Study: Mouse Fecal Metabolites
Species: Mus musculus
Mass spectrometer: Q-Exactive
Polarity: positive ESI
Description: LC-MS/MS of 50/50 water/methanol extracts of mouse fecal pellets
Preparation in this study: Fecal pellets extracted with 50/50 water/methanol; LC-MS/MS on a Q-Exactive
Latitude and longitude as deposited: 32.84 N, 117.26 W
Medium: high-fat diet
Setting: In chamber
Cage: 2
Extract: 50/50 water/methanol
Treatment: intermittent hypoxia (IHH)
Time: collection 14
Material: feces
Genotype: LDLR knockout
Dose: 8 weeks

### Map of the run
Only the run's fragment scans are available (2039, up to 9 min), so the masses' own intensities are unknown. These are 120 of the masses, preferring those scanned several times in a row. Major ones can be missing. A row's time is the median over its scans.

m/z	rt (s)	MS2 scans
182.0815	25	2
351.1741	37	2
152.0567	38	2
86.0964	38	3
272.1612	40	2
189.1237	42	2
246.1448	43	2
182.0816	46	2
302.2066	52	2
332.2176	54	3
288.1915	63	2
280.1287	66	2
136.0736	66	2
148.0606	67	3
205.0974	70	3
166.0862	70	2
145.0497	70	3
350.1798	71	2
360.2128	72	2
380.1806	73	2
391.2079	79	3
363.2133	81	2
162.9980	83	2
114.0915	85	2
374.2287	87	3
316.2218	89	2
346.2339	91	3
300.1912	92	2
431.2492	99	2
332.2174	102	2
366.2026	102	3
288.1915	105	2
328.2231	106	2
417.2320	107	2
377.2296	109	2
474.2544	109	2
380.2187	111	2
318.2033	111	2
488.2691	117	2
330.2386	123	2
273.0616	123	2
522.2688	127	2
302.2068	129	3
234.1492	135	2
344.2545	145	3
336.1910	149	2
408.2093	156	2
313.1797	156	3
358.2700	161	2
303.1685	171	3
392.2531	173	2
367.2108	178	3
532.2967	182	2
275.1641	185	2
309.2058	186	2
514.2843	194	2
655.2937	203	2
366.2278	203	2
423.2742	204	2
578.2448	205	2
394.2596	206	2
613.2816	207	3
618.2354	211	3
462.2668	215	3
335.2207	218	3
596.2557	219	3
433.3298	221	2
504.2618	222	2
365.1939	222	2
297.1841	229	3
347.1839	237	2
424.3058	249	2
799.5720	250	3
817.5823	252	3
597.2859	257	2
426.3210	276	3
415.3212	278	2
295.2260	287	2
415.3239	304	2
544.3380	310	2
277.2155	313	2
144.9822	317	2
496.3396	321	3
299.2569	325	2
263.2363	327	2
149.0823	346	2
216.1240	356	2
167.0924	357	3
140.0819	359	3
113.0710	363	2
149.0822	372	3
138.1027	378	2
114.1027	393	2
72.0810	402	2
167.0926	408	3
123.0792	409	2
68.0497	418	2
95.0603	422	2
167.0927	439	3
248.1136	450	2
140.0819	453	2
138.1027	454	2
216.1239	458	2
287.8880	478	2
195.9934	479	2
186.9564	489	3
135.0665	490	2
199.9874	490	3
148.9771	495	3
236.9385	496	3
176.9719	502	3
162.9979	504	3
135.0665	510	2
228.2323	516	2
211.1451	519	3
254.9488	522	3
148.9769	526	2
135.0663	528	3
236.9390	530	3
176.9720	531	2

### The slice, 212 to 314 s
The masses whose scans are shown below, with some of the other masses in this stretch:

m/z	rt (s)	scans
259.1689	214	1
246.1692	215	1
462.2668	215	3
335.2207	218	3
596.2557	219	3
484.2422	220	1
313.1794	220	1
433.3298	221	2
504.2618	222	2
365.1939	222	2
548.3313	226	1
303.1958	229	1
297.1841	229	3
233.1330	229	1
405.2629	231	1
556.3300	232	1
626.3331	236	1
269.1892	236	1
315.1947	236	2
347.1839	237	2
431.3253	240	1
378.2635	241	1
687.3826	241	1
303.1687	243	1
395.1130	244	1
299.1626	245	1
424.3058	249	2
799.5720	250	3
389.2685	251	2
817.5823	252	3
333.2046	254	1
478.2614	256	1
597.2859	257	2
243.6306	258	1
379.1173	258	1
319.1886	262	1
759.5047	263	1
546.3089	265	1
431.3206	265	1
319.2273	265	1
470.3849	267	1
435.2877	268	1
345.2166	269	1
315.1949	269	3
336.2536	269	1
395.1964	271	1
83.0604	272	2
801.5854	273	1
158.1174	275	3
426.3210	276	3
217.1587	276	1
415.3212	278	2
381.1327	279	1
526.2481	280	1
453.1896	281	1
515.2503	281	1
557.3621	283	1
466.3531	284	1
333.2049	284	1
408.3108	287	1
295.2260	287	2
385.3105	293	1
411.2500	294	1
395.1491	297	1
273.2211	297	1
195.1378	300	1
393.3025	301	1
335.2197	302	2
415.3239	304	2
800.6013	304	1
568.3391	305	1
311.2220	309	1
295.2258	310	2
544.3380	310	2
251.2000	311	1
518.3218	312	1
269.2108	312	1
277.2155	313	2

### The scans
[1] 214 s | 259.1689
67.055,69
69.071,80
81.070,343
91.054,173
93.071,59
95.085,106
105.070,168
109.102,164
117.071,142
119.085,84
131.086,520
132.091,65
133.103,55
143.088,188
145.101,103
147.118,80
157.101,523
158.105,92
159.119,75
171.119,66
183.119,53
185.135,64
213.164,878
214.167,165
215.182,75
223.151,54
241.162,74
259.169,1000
The ion is C17H23O2+. Confidence 1.00.
Peak assignments:
  259.169 C17H23O2+ precursor
  213.164 C16H21+ loss of CH2O2
  157.101 C12H13+ loss of C5H10O2
  145.101 C11H13+ loss of C6H10O2
  131.086 C10H11+ loss of C7H12O2
  119.085 C9H11+ loss of C8H12O2
  117.071 C9H9+ loss of C8H14O2
  109.102 C8H13+ loss of C9H10O2
  105.070 C8H9+ loss of C9H14O2
  95.085 C7H11+ loss of C10H12O2
  93.071 C7H9+ loss of C10H14O2
  91.054 C7H7+ loss of C10H16O2
  81.070 C6H9+ loss of C11H14O2
  69.071 C5H9+ loss of C12H14O2
  67.055 C5H7+ loss of C12H16O2
Chance of each structure for C17H22O2 [M+H]+:
  CC1(C(=O)O)CCCC2(C)c3ccccc3CCC12 0.14
  something else 0.86

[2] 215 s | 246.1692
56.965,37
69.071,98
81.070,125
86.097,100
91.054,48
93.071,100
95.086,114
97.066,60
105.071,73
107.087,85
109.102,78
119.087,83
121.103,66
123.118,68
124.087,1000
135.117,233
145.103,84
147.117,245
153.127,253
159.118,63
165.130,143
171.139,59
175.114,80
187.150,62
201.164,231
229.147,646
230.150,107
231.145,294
The ion is C12H24NO4+. Confidence 1.00.
Peak assignments:
  171.139 C10H19O2+ loss of C2H5NO2
  153.127 C10H17O+ loss of C2H7NO3
  147.117 C11H15+
  135.117 C10H15+
  121.103 C9H13+
  109.102 C8H13+ loss of C4H11NO4
  107.087 C8H11+
  105.071 C8H9+
  97.066 C6H9O+ loss of C6H15NO3
  95.086 C7H11+ loss of C5H13NO4
  93.071 C7H9+
  91.054 C7H7+
  81.070 C6H9+ loss of C6H15NO4
  69.071 C5H9+ loss of C7H15NO4

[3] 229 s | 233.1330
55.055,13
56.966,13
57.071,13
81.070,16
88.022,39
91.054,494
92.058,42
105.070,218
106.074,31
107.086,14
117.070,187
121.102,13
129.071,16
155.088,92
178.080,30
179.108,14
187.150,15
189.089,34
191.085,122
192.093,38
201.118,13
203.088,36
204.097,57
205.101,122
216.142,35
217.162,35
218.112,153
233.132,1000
The ion is C18H17+. Confidence 1.00.
Peak assignments:
  233.132 C18H17+ precursor
  205.101 C16H13+ loss of C2H4
  191.085 C15H11+ loss of C3H6
  117.070 C9H9+ loss of C9H8
  105.070 C8H9+ loss of C10H8
  91.054 C7H7+ loss of C11H10
Chance of each structure:
  C=CC=C1c2ccccc2CCc2ccccc21 as [M+H]+ 0.11
  OCCC=C1c2ccccc2CCc2ccccc21 as [M+H-H2O]+ 0.03
  something else 0.86

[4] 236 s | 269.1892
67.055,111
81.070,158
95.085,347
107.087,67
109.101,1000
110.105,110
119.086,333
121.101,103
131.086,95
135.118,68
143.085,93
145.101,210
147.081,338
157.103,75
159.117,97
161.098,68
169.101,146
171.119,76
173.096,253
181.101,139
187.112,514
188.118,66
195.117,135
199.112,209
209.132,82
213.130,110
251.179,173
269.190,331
The ion is C19H25O+. Confidence 1.00.
Peak assignments:
  269.190 C19H25O+ precursor
  251.179 C19H23+ loss of H2O
  209.132 C16H17+ loss of C3H8O
  199.112 C14H15O+ loss of C5H10
  195.117 C15H15+ loss of C4H10O
  187.112 C13H15O+ loss of C6H10
  181.101 C14H13+ loss of C5H12O
  173.096 C12H13O+ loss of C7H12
  169.101 C13H13+ loss of C6H12O
  159.117 C12H15+ loss of C7H10O
  147.081 C10H11O+ loss of C9H14
  145.101 C11H13+ loss of C8H12O
  143.085 C11H11+ loss of C8H14O
  131.086 C10H11+ loss of C9H14O
  121.101 C9H13+ loss of C10H12O
  119.086 C9H11+ loss of C10H14O
  109.101 C8H13+ loss of C11H12O
  107.087 C8H11+ loss of C11H14O
  95.085 C7H11+ loss of C12H14O
  81.070 C6H9+ loss of C13H16O
  67.055 C5H7+

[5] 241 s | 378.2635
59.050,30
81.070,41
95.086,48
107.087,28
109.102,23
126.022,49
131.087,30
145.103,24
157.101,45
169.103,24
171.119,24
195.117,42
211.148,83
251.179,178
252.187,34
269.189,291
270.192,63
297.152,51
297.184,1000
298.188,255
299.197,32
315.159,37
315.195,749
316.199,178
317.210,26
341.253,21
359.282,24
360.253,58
The ion is C22H36NO4+. Confidence 0.99. Likely class: Prenol lipids.
Peak assignments:
  360.253 C22H34NO3+ loss of H2O
  315.195 C20H27O3+
  297.184 C20H25O2+
  269.189 C19H25O+
  251.179 C19H23+
  195.117 C15H15+
  157.101 C12H13+
  95.086 C7H11+
  81.070 C6H9+

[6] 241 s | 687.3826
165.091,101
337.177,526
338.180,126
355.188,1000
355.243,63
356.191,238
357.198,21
The ion is C40H56NaO8+. Confidence 0.96.
Peak assignments:
  337.177 C20H26NaO3+
  165.091 C10H13O2+

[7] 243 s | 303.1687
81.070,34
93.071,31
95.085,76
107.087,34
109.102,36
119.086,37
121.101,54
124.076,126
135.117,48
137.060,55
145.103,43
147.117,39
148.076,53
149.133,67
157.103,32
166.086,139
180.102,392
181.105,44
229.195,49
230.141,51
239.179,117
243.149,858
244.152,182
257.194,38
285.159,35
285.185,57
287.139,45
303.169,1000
Likely formula C17H22N2O3 ([M+H]+, ion C17H23N2O3+). Confidence 0.96. Likely class: Tetrapyrroles and derivatives.
Peak assignments:
  303.169 C17H23N2O3+ precursor
  287.139 C16H19N2O3+ loss of CH4
  285.159 C17H21N2O2+ loss of H2O
  243.149 C15H19N2O+ loss of C2H4O2
  180.102 C10H14NO2+ loss of C7H9NO
  166.086 C9H12NO2+ loss of C8H11NO
  149.133 C11H17+ loss of C6H6N2O3
  148.076 C9H10NO+ loss of C8H13NO2
  147.117 C11H15+ loss of C6H8N2O3
  137.060 C8H9O2+ loss of C9H14N2O
  135.117 C10H15+ loss of C7H8N2O3
  124.076 C7H10NO+ loss of C10H13NO2
  121.101 C9H13+ loss of C8H10N2O3
  119.086 C9H11+ loss of C8H12N2O3
  109.102 C8H13+ loss of C9H10N2O3
  95.085 C7H11+
Chance of each structure for C17H22N2O3 [M+H]+:
  CCC1=C(C)C(=O)NC1=Cc1[nH]c(C)c(CCC(=O)O)c1C 0.15
  something else 0.85

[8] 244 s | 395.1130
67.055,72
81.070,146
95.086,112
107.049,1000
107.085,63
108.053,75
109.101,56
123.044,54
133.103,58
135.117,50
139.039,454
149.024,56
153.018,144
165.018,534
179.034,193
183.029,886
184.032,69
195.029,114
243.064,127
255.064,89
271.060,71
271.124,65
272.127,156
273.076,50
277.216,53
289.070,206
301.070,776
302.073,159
Likely formula C22H18O7 ([M+H]+, ion C22H19O7+). Confidence 0.99. Likely class: Diarylheptanoids.
Peak assignments:
  301.070 C16H13O6+ loss of C6H6O
  289.070 C15H13O6+ loss of C7H6O
  273.076 C15H13O5+ loss of C7H6O2
  271.060 C15H11O5+ loss of C7H8O2
  255.064 C15H11O4+ loss of C7H8O3
  243.064 C14H11O4+ loss of C8H8O3
  195.029 C9H7O5+
  183.029 C8H7O5+
  179.034 C9H7O4+
  165.018 C8H5O4+
  153.018 C7H5O4+
  149.024 C8H5O3+
  139.039 C7H7O3+
  123.044 C7H7O2+
  107.085 C8H11+
  107.049 C7H7O+
  95.086 C7H11+
  81.070 C6H9+
  67.055 C5H7+
Chance of each structure for C22H18O7 [M+H]+:
  Gericudranin E, O=C1c2c(cc(O)c(Cc3ccc(O)cc3)c2O)OC(c2ccc(O)cc2)C1O 0.09
  O=C1c2c(O)cc(O)c(Cc3ccccc3O)c2OC(c2ccc(O)cc2)C1O (in silico) 0.05
  O=C1c2c(cc(O)c(Cc3ccccc3O)c2O)OC(c2ccc(O)cc2)C1O (in silico) 0.03
  something else 0.83

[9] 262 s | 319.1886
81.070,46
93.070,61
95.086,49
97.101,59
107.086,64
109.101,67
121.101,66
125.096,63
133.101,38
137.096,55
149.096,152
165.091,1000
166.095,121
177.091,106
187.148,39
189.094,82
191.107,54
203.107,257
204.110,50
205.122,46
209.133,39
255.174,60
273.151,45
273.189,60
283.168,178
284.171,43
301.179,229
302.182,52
Likely formula C19H26O4 ([M+H]+, ion C19H27O4+). Confidence 0.84.
Peak assignments:
  301.179 C19H25O3+ loss of H2O
  283.168 C19H23O2+ loss of 2 H2O
  273.151 C17H21O3+ loss of C2H6O
  255.174 C18H23O+ loss of CH2O2 + H2O
  205.122 C13H17O2+ loss of C6H10O2
  203.107 C13H15O2+ loss of C6H12O2
  191.107 C12H15O2+ loss of C7H12O2
  177.091 C11H13O2+ loss of C8H14O2
  165.091 C10H13O2+ loss of C9H14O2
  149.096 C10H13O+ loss of C9H14O3
  137.096 C9H13O+ loss of C10H14O3
  125.096 C8H13O+ loss of C11H14O3
  121.101 C9H13+ loss of C10H14O4
  109.101 C8H13+
  107.086 C8H11+
  97.101 C7H13+
  95.086 C7H11+
  93.070 C7H9+
  81.070 C6H9+
Chance of each structure for C19H26O4 [M+H]+:
  Cc1c(C)c2c(c(C)c1O)C=CC(C)(CCCC(C)C(=O)O)O2 (in silico) 0.12
  something else 0.88

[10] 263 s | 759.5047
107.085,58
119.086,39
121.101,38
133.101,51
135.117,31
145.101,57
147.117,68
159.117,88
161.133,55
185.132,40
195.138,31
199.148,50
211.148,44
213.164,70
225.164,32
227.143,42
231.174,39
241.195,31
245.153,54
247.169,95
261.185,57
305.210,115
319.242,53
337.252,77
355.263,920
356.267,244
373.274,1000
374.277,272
Low-mass fragments fit 161.133 C12H17+, 159.117 C12H15+, 147.117 C11H15+, 145.101 C11H13+, 133.101 C10H13+, 107.085 C8H11+.

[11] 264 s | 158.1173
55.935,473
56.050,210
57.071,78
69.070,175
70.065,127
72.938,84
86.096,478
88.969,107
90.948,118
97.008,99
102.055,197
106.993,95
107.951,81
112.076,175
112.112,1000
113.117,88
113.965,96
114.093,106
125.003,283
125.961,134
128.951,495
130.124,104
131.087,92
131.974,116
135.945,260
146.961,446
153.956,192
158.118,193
Likely formula C8H15NO2 ([M+H]+, ion C8H16NO2+).

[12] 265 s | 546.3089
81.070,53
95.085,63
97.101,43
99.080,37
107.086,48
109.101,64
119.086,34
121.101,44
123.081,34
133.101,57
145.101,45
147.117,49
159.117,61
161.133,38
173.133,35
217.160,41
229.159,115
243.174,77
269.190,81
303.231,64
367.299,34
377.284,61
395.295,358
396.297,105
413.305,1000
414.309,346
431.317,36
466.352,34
Tentative composition C27H48NO8S+.

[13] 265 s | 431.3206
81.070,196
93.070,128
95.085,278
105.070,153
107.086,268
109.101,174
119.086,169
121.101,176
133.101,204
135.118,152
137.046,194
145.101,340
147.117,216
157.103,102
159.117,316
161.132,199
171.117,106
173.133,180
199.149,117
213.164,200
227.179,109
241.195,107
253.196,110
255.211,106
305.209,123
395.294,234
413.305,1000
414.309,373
Tentative composition C23H44NO6+. What was isolated is the M+1 isotope of that ion. Confidence 0.57.

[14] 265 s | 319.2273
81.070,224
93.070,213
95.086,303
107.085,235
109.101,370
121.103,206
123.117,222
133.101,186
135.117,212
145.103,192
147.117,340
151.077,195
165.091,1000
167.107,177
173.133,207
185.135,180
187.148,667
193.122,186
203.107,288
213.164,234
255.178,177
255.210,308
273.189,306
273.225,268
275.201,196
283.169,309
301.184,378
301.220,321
The ion is C20H31O3+. A better scan would help confirm this. Confidence 0.98.
Peak assignments:
  275.201 C18H27O2+ loss of C2H4O
  255.210 C19H27+ loss of CH2O2 + H2O
  213.164 C16H21+ loss of C4H10O3
  203.107 C13H15O2+ loss of C7H16O
  193.122 C12H17O2+ loss of C8H14O
  187.148 C14H19+ loss of C6H12O3
  173.133 C13H17+ loss of C7H14O3
  167.107 C10H15O2+ loss of C10H16O
  165.091 C10H13O2+ loss of C10H18O
  147.117 C11H15+ loss of C9H16O3
  135.117 C10H15+ loss of C10H16O3
  133.101 C10H13+ loss of C10H18O3
  123.117 C9H15+ loss of C11H16O3
  109.101 C8H13+
  107.085 C8H11+
  95.086 C7H11+
  93.070 C7H9+
  81.070 C6H9+
Chance of each structure for C20H30O3 [M+H]+:
  Isosteviol, CC12CCC3C(CCC4C(C)(C(=O)O)CCCC34C)(CC1=O)C2 0.17
  7alpha-Hydroxykaur-16-en-19-oic acid, C=C1CC23CC1CCC2C1(C)CCCC(C)(C(=O)O)C1CC3O 0.10
  C=CC1(C)C=C2CCC3C(C)(C(=O)O)CCCC3(C)C2CC1O 0.08
  7beta-Hydroxy-15-beyeren-19-oic acid, CC12C=CC3(C1)C(O)CC1C(C)(C(=O)O)CCCC1(C)C3CC2 0.05
  Steviol, C=C1CC23CCC4C(C)(C(=O)O)CCCC4(C)C2CCC1(O)C3 0.04
  something else 0.56

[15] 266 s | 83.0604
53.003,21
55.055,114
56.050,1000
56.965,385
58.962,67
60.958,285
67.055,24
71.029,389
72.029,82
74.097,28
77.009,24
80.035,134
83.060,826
The ion is C4H7N2+. A better scan would help confirm this.

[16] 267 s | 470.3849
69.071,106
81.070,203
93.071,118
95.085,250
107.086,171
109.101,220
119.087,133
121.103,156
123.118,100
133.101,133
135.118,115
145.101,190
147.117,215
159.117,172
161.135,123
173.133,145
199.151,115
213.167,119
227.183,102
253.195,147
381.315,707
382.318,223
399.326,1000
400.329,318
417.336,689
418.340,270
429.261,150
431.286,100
Likely formula C27H48O5 ([M+NH4]+, ion C27H52NO5+). Confidence 0.98. Likely class: Steroids and steroid derivatives.
Peak assignments:
  417.336 C27H45O3+ loss of 2 H2O + NH3
  399.326 C27H43O2+
  381.315 C27H41O+
  253.195 C19H25+
  173.133 C13H17+
  159.117 C12H15+
  147.117 C11H15+
  145.101 C11H13+
  133.101 C10H13+
  123.118 C9H15+
  109.101 C8H13+
  107.086 C8H11+
  95.085 C7H11+
  93.071 C7H9+
  81.070 C6H9+
  69.071 C5H9+
Chance of each structure for C27H48O5 [M+NH4]+:
  5beta-Bufol, CC(CCCC(C)(O)CO)C1CCC2C3C(O)CC4CC(O)CCC4(C)C3CC(O)C12C 0.14
  5b-Cholestane-3a,7a,12a,24,25-pentol, CC(CCC(O)C(C)(C)O)C1CCC2C3C(O)CC4CC(O)CCC4(C)C3CC(O)C12C 0.08
  5b-Cholestane-3a,7a,12a,23R,25-pentol, CC(CC(O)CC(C)(C)O)C1CCC2C3C(O)CC4CC(O)CCC4(C)C3CC(O)C12C 0.05
  5beta-cholestane-3alpha,7alpha,12alpha,24,26-pentol, CC(CO)C(O)CCC(C)C1CCC2C3C(O)CC4CC(O)CCC4(C)C3CC(O)C12C 0.04
  something else 0.69

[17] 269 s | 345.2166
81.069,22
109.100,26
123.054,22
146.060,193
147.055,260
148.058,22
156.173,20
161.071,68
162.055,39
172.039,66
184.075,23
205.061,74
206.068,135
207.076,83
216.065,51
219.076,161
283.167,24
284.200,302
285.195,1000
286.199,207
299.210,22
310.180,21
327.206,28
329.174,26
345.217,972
Likely formula C20H28N2O3 ([M+H]+, ion C20H29N2O3+). Confidence 0.86.
Peak assignments:
  345.217 C20H29N2O3+ precursor
  285.195 C18H25N2O+ loss of C2H4O2
  284.200 C19H26NO+ loss of CH3NO2
  219.076 C11H11N2O3+ loss of C9H18
  216.065 C12H10NO3+ loss of C8H19N
  207.076 C10H11N2O3+ loss of C10H18
  205.061 C10H9N2O3+ loss of C10H20
  172.039 C10H6NO2+ loss of C10H23NO
  161.071 C9H9N2O+ loss of C11H20O2
  147.055 C8H7N2O+ loss of C12H22O2
  146.060 C9H8NO+ loss of C11H21NO2

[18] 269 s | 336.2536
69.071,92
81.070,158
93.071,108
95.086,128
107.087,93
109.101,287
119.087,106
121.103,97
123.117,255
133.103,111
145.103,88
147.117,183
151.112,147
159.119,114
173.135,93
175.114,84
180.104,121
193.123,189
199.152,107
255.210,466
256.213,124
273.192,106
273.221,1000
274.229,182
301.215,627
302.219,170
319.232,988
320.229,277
Likely formula C20H30O3 ([M+NH4]+, ion C20H34NO3+). Confidence 0.99. Likely class: Prenol lipids.
Peak assignments:
  301.215 C20H29O2+ loss of H2O + NH3
  273.221 C19H29O+ loss of CH5NO2
  255.210 C19H27+
  193.123 C12H17O2+ loss of C8H17NO
  151.112 C10H15O+ loss of C10H19NO2
  147.117 C11H15+ loss of C9H19NO3
  123.117 C9H15+
  119.087 C9H11+
  109.101 C8H13+
  107.087 C8H11+
  95.086 C7H11+
  93.071 C7H9+
  81.070 C6H9+
  69.071 C5H9+
Chance of each structure for C20H30O3 [M+NH4]+:
  Isosteviol, CC12CCC3C(CCC4C(C)(C(=O)O)CCCC34C)(CC1=O)C2 0.45
  CC(C)C1=CC2(O)CCC3C(C)(C)CCCC34C(=O)OC24CC1 0.05
  something else 0.50

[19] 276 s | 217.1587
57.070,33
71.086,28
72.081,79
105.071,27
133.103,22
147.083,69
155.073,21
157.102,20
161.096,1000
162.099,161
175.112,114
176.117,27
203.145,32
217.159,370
The ion is C15H21O+. Confidence 1.00.
Peak assignments:
  217.159 C15H21O+ precursor
  175.112 C12H15O+ loss of C3H6
  161.096 C11H13O+ loss of C4H8

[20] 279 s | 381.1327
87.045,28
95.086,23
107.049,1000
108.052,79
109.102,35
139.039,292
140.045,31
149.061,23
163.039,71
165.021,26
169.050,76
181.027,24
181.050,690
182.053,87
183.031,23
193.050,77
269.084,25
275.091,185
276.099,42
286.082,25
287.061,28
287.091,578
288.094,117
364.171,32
Likely formula C22H20O6 ([M+H]+, ion C22H21O6+). Confidence 0.98. Likely class: Diarylheptanoids.
Peak assignments:
  287.091 C16H15O5+ loss of C6H6O
  275.091 C15H15O5+ loss of C7H6O
  193.050 C10H9O4+ loss of C12H12O2
  181.050 C9H9O4+
  169.050 C8H9O4+
  163.039 C9H7O3+
  139.039 C7H7O3+
  107.049 C7H7O+
Chance of each structure for C22H20O6 [M+H]+:
  O=C(CCc1ccc(O)cc1)c1c(O)cc(O)c(Cc2ccccc2O)c1O (in silico) 0.17
  CC(=O)c1c(O)c(Cc2ccccc2O)c(O)c(Cc2ccccc2O)c1O 0.04
  something else 0.79

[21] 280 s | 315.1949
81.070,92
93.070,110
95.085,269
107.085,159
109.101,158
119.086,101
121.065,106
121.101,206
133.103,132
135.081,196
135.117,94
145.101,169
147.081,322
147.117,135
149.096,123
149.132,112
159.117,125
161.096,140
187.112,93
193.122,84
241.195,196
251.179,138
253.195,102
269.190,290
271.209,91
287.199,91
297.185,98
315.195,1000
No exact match. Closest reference: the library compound, C=C1CCC2C(C)(C(=O)O)CCCC2(C)C1CCC(=CCO)CO ([M+H-H2O]+ 319.2268), shifted by -4.0313 (-H4). That gives C20H27O3+. The link is tentative.
Peak assignments:
  315.195 C20H27O3+ precursor
  297.185 C20H25O2+ loss of H2O
  269.190 C19H25O+ loss of CH2O2
  251.179 C19H23+ loss of CH2O2 + H2O
  193.122 C12H17O2+ loss of C8H10O
  187.112 C13H15O+ loss of C7H12O2
  161.096 C11H13O+ loss of C9H14O2
  159.117 C12H15+ loss of C8H12O3
  149.132 C11H17+ loss of C9H10O3
  147.117 C11H15+ loss of C9H12O3
  147.081 C10H11O+ loss of C10H16O2
  145.101 C11H13+ loss of C9H14O3
  135.117 C10H15+ loss of C10H12O3
  135.081 C9H11O+ loss of C11H16O2
  121.101 C9H13+ loss of C11H14O3
  119.086 C9H11+ loss of C11H16O3
  109.101 C8H13+
  107.085 C8H11+
  95.085 C7H11+
  93.070 C7H9+
  81.070 C6H9+

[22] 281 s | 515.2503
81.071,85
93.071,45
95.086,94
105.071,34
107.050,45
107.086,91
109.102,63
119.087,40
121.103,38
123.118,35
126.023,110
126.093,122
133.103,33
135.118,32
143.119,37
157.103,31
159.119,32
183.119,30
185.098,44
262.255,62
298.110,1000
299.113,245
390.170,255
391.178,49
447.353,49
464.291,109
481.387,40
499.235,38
Level 4: C32H32F2N2O2 | [M+H]+.
Peak assignments:
  391.178 C27H23N2O+ loss of C5H10F2O
  390.170 C25H22F2NO+ loss of C7H11NO
  185.098 C10H14FO2+
  119.087 C6H12FO+
  109.102 C8H13+
  95.086 C7H11+
  81.071 C6H9+

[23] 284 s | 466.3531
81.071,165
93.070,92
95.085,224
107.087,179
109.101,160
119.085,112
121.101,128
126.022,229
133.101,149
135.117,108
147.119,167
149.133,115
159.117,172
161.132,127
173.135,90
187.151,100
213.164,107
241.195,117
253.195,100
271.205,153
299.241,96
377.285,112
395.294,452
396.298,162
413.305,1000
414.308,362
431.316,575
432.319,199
Level 3: related to the [M+NH4]+ ion of ChenoDeoxyCholic acid, CC(CCC(=O)O)C1CCC2C3C(O)CC4CC(O)CCC4(C)C3CCC12C, with +C3H4O (+56.0262 Da). Likely C27H44O5, observed as [M+NH4]+. Treat the relationship as a lead only.
Peak assignments:
  431.316 C27H43O4+ loss of H2O + NH3
  413.305 C27H41O3+ loss of 2 H2O + NH3
  395.294 C27H39O2+
  377.285 C27H37O+
  161.132 C12H17+
  159.117 C12H15+
  149.133 C11H17+
  135.117 C10H15+
  133.101 C10H13+
  121.101 C9H13+
  119.085 C9H11+
  109.101 C8H13+
  107.087 C8H11+
  95.085 C7H11+
  93.070 C7H9+
  81.071 C6H9+

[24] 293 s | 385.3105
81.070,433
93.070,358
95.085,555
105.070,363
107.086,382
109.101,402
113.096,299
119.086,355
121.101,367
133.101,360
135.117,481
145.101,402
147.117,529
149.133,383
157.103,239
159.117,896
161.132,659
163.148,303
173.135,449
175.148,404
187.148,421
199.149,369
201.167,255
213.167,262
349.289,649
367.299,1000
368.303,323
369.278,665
The ion is C26H41O2+. Confidence 1.00. Likely class: Steroids and steroid derivatives.
Peak assignments:
  369.278 C25H37O2+ loss of CH4
  367.299 C26H39O+ loss of H2O
  349.289 C26H37+ loss of 2 H2O
  199.149 C15H19+ loss of C11H22O2
  187.148 C14H19+ loss of C12H22O2
  175.148 C13H19+
  163.148 C12H19+
  161.132 C12H17+
  159.117 C12H15+
  149.133 C11H17+
  147.117 C11H15+
  145.101 C11H13+
  135.117 C10H15+
  133.101 C10H13+
  121.101 C9H13+
  119.086 C9H11+
  113.096 C7H13O+
  109.101 C8H13+
  107.086 C8H11+
  105.070 C8H9+
  95.085 C7H11+
  93.070 C7H9+
  81.070 C6H9+

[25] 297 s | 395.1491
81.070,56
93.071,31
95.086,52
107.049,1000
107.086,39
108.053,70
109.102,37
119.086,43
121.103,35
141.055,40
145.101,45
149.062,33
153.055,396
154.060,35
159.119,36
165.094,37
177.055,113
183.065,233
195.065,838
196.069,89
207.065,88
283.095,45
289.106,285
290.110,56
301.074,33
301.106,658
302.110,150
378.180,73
Likely formula C23H22O6 ([M+H]+, ion C23H23O6+). Confidence 1.00. Likely class: Diarylheptanoids.
Peak assignments:
  301.106 C17H17O5+ loss of C6H6O
  289.106 C16H17O5+ loss of C7H6O
  283.095 C17H15O4+ loss of C6H8O2
  207.065 C11H11O4+ loss of C12H12O2
  195.065 C10H11O4+
  183.065 C9H11O4+
  177.055 C10H9O3+
  153.055 C8H9O3+
  145.101 C11H13+
  141.055 C7H9O3+
  119.086 C9H11+
  107.049 C7H7O+
  95.086 C7H11+
  81.070 C6H9+
Chance of each structure for C23H22O6 [M+H]+:
  COc1cc(O)c(Cc2ccccc2O)c(O)c1C(=O)CCc1ccc(O)cc1 0.47
  something else 0.53

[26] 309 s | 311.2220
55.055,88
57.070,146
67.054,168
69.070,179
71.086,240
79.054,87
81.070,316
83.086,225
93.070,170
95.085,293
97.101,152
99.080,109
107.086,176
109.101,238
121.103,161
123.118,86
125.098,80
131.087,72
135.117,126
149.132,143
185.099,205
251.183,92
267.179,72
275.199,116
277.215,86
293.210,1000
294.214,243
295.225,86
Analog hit: FA 18:2;O | [M+H-H2O]+ | delta +31.9898 | +O2. Ion formula C18H31O4+. The link is tentative.
Peak assignments:
  293.210 C18H29O3+ loss of H2O
  275.199 C18H27O2+ loss of 2 H2O
  149.132 C11H17+ loss of C7H14O4
  135.117 C10H15+ loss of C8H16O4
  109.101 C8H13+
  107.086 C8H11+
  99.080 C6H11O+
  97.101 C7H13+
  95.085 C7H11+
  93.070 C7H9+
  83.086 C6H11+
  81.070 C6H9+
  79.054 C6H7+
  71.086 C5H11+
  69.070 C5H9+
  67.054 C5H7+
  57.070 C4H9+
  55.055 C4H7+

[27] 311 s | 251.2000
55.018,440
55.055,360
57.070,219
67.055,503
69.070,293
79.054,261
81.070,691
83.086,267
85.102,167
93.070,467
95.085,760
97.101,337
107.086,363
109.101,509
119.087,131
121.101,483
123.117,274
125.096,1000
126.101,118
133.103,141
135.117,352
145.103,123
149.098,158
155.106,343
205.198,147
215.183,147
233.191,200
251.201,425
The ion is C16H27O2+. Confidence 1.00.
Peak assignments:
  251.201 C16H27O2+ precursor
  233.191 C16H25O+ loss of H2O
  155.106 C9H15O2+ loss of C7H12
  135.117 C10H15+ loss of C6H12O2
  125.096 C8H13O+ loss of C8H14O
  123.117 C9H15+ loss of C7H12O2
  121.101 C9H13+ loss of C7H14O2
  109.101 C8H13+ loss of C8H14O2
  107.086 C8H11+ loss of C8H16O2
  97.101 C7H13+ loss of C9H14O2
  95.085 C7H11+ loss of C9H16O2
  93.070 C7H9+ loss of C9H18O2
  85.102 C6H13+ loss of C10H14O2
  83.086 C6H11+ loss of C10H16O2
  81.070 C6H9+ loss of C10H18O2
  79.054 C6H7+ loss of C10H20O2
  69.070 C5H9+ loss of C11H18O2
  67.055 C5H7+ loss of C11H20O2
  57.070 C4H9+ loss of C12H18O2
  55.055 C4H7+ loss of C12H20O2
  55.018 C3H3O+ loss of C13H24O

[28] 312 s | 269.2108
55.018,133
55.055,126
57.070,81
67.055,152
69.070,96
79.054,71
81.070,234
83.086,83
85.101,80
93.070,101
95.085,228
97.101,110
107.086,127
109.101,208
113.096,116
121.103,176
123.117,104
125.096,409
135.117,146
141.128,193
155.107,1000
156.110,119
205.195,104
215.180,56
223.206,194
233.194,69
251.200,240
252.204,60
Tentatively the lipid FA 16:2;O (C16H28O3, [M+H]+). Confidence 0.54.
Peak assignments:
  251.200 C16H27O2+ loss of H2O
  223.206 C15H27O+ loss of CH2O2
  215.180 C16H23+ loss of 3 H2O
  205.195 C15H25+ loss of CH2O2 + H2O
  155.107 C9H15O2+ loss of C7H14O
  141.128 C9H17O+ loss of C7H12O2
  135.117 C10H15+ loss of C6H14O3
  125.096 C8H13O+ loss of C8H16O2
  123.117 C9H15+ loss of C7H14O3
  113.096 C7H13O+ loss of C9H16O2
  109.101 C8H13+ loss of C8H16O3
  107.086 C8H11+ loss of C8H18O3
  97.101 C7H13+ loss of C9H16O3
  95.085 C7H11+ loss of C9H18O3
  93.070 C7H9+ loss of C9H20O3
  85.101 C6H13+ loss of C10H16O3
  83.086 C6H11+ loss of C10H18O3
  81.070 C6H9+ loss of C10H20O3
  79.054 C6H7+ loss of C10H22O3
  69.070 C5H9+
  67.055 C5H7+
  57.070 C4H9+
  55.055 C4H7+
  55.018 C3H3O+

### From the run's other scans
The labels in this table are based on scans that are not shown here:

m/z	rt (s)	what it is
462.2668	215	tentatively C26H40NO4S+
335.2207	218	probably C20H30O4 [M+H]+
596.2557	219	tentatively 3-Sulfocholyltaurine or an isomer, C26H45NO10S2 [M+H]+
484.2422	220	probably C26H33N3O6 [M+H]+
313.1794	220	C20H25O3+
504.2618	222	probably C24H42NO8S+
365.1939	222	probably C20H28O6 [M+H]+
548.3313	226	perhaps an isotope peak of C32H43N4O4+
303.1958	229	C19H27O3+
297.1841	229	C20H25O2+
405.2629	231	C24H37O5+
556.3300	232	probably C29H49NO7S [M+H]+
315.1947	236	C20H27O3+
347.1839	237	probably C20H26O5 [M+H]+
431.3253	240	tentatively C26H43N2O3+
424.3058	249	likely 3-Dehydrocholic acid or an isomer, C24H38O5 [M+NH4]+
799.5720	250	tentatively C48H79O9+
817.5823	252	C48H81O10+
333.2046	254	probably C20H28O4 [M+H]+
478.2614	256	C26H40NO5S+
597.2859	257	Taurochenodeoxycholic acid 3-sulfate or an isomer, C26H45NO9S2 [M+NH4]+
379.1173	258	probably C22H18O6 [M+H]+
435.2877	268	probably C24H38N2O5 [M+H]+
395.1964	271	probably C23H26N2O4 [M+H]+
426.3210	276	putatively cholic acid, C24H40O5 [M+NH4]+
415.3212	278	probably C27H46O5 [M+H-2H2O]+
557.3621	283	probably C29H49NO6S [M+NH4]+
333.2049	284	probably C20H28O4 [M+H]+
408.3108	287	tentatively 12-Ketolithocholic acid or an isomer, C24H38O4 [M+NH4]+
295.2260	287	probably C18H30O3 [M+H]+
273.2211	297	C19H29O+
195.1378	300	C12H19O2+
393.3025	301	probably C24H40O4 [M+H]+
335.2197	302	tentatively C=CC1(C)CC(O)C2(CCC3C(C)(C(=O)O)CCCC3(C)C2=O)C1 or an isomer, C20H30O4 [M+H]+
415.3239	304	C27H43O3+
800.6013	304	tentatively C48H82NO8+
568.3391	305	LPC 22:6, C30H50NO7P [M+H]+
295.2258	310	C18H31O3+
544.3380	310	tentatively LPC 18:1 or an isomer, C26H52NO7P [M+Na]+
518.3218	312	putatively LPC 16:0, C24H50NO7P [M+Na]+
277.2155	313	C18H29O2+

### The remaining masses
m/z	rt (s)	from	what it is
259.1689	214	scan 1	C17H23O2+
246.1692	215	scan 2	C12H24NO4+
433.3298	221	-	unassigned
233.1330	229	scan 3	C18H17+
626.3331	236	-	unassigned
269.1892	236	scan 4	C19H25O+
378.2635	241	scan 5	C22H36NO4+
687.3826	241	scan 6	C40H56NaO8+
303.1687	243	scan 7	probably C17H22N2O3 [M+H]+
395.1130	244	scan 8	probably C22H18O7 [M+H]+
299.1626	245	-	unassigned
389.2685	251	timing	probably [M+H-H2O]+ of the molecule that gives 424.3058 (likely 3-Dehydrocholic acid or an isomer)
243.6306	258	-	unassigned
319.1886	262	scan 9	probably C19H26O4 [M+H]+
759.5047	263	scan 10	unassigned
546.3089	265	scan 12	tentatively C27H48NO8S+
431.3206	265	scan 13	perhaps an isotope peak of C23H44NO6+
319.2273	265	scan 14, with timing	probably [M+H]+ of the molecule that gives 336.2536 (C20H30O3)
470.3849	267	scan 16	probably C27H48O5 [M+NH4]+
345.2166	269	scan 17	probably C20H28N2O3 [M+H]+
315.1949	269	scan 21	C20H27O3+
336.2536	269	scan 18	probably C20H30O3 [M+NH4]+
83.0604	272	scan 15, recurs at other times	probably C4H7N2+ (perhaps background, or a peak's tail)
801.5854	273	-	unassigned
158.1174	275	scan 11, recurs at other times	probably C8H15NO2 [M+H]+ (perhaps background, or a peak's tail)
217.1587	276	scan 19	C15H21O+
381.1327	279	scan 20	probably C22H20O6 [M+H]+
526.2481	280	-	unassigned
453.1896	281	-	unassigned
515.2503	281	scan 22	probably C32H32F2N2O2 [M+H]+
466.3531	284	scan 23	probably C27H44O5 [M+NH4]+
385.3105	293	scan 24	C26H41O2+
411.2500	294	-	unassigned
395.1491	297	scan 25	probably C23H22O6 [M+H]+
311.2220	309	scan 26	C18H31O4+
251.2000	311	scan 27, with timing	probably [M+H-H2O]+ of the molecule that gives 269.2108 (tentatively FA 16:2;O)
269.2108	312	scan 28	tentatively FA 16:2;O, C16H28O3 [M+H]+

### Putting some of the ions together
- At 249 s, 2 masses probably come from one molecule, likely 3-Dehydrocholic acid or an isomer (C24H38O5): 424.3058 [M+NH4]+ and 389.2685 [M+H-H2O]+.
- At 269 s, 2 masses probably come from one molecule, C20H30O3: 336.2536 [M+NH4]+ and 319.2273 [M+H]+.
- At 312 s, 2 masses probably come from one molecule, tentatively FA 16:2;O (C16H28O3): 269.2108 [M+H]+ and 251.2000 [M+H-H2O]+.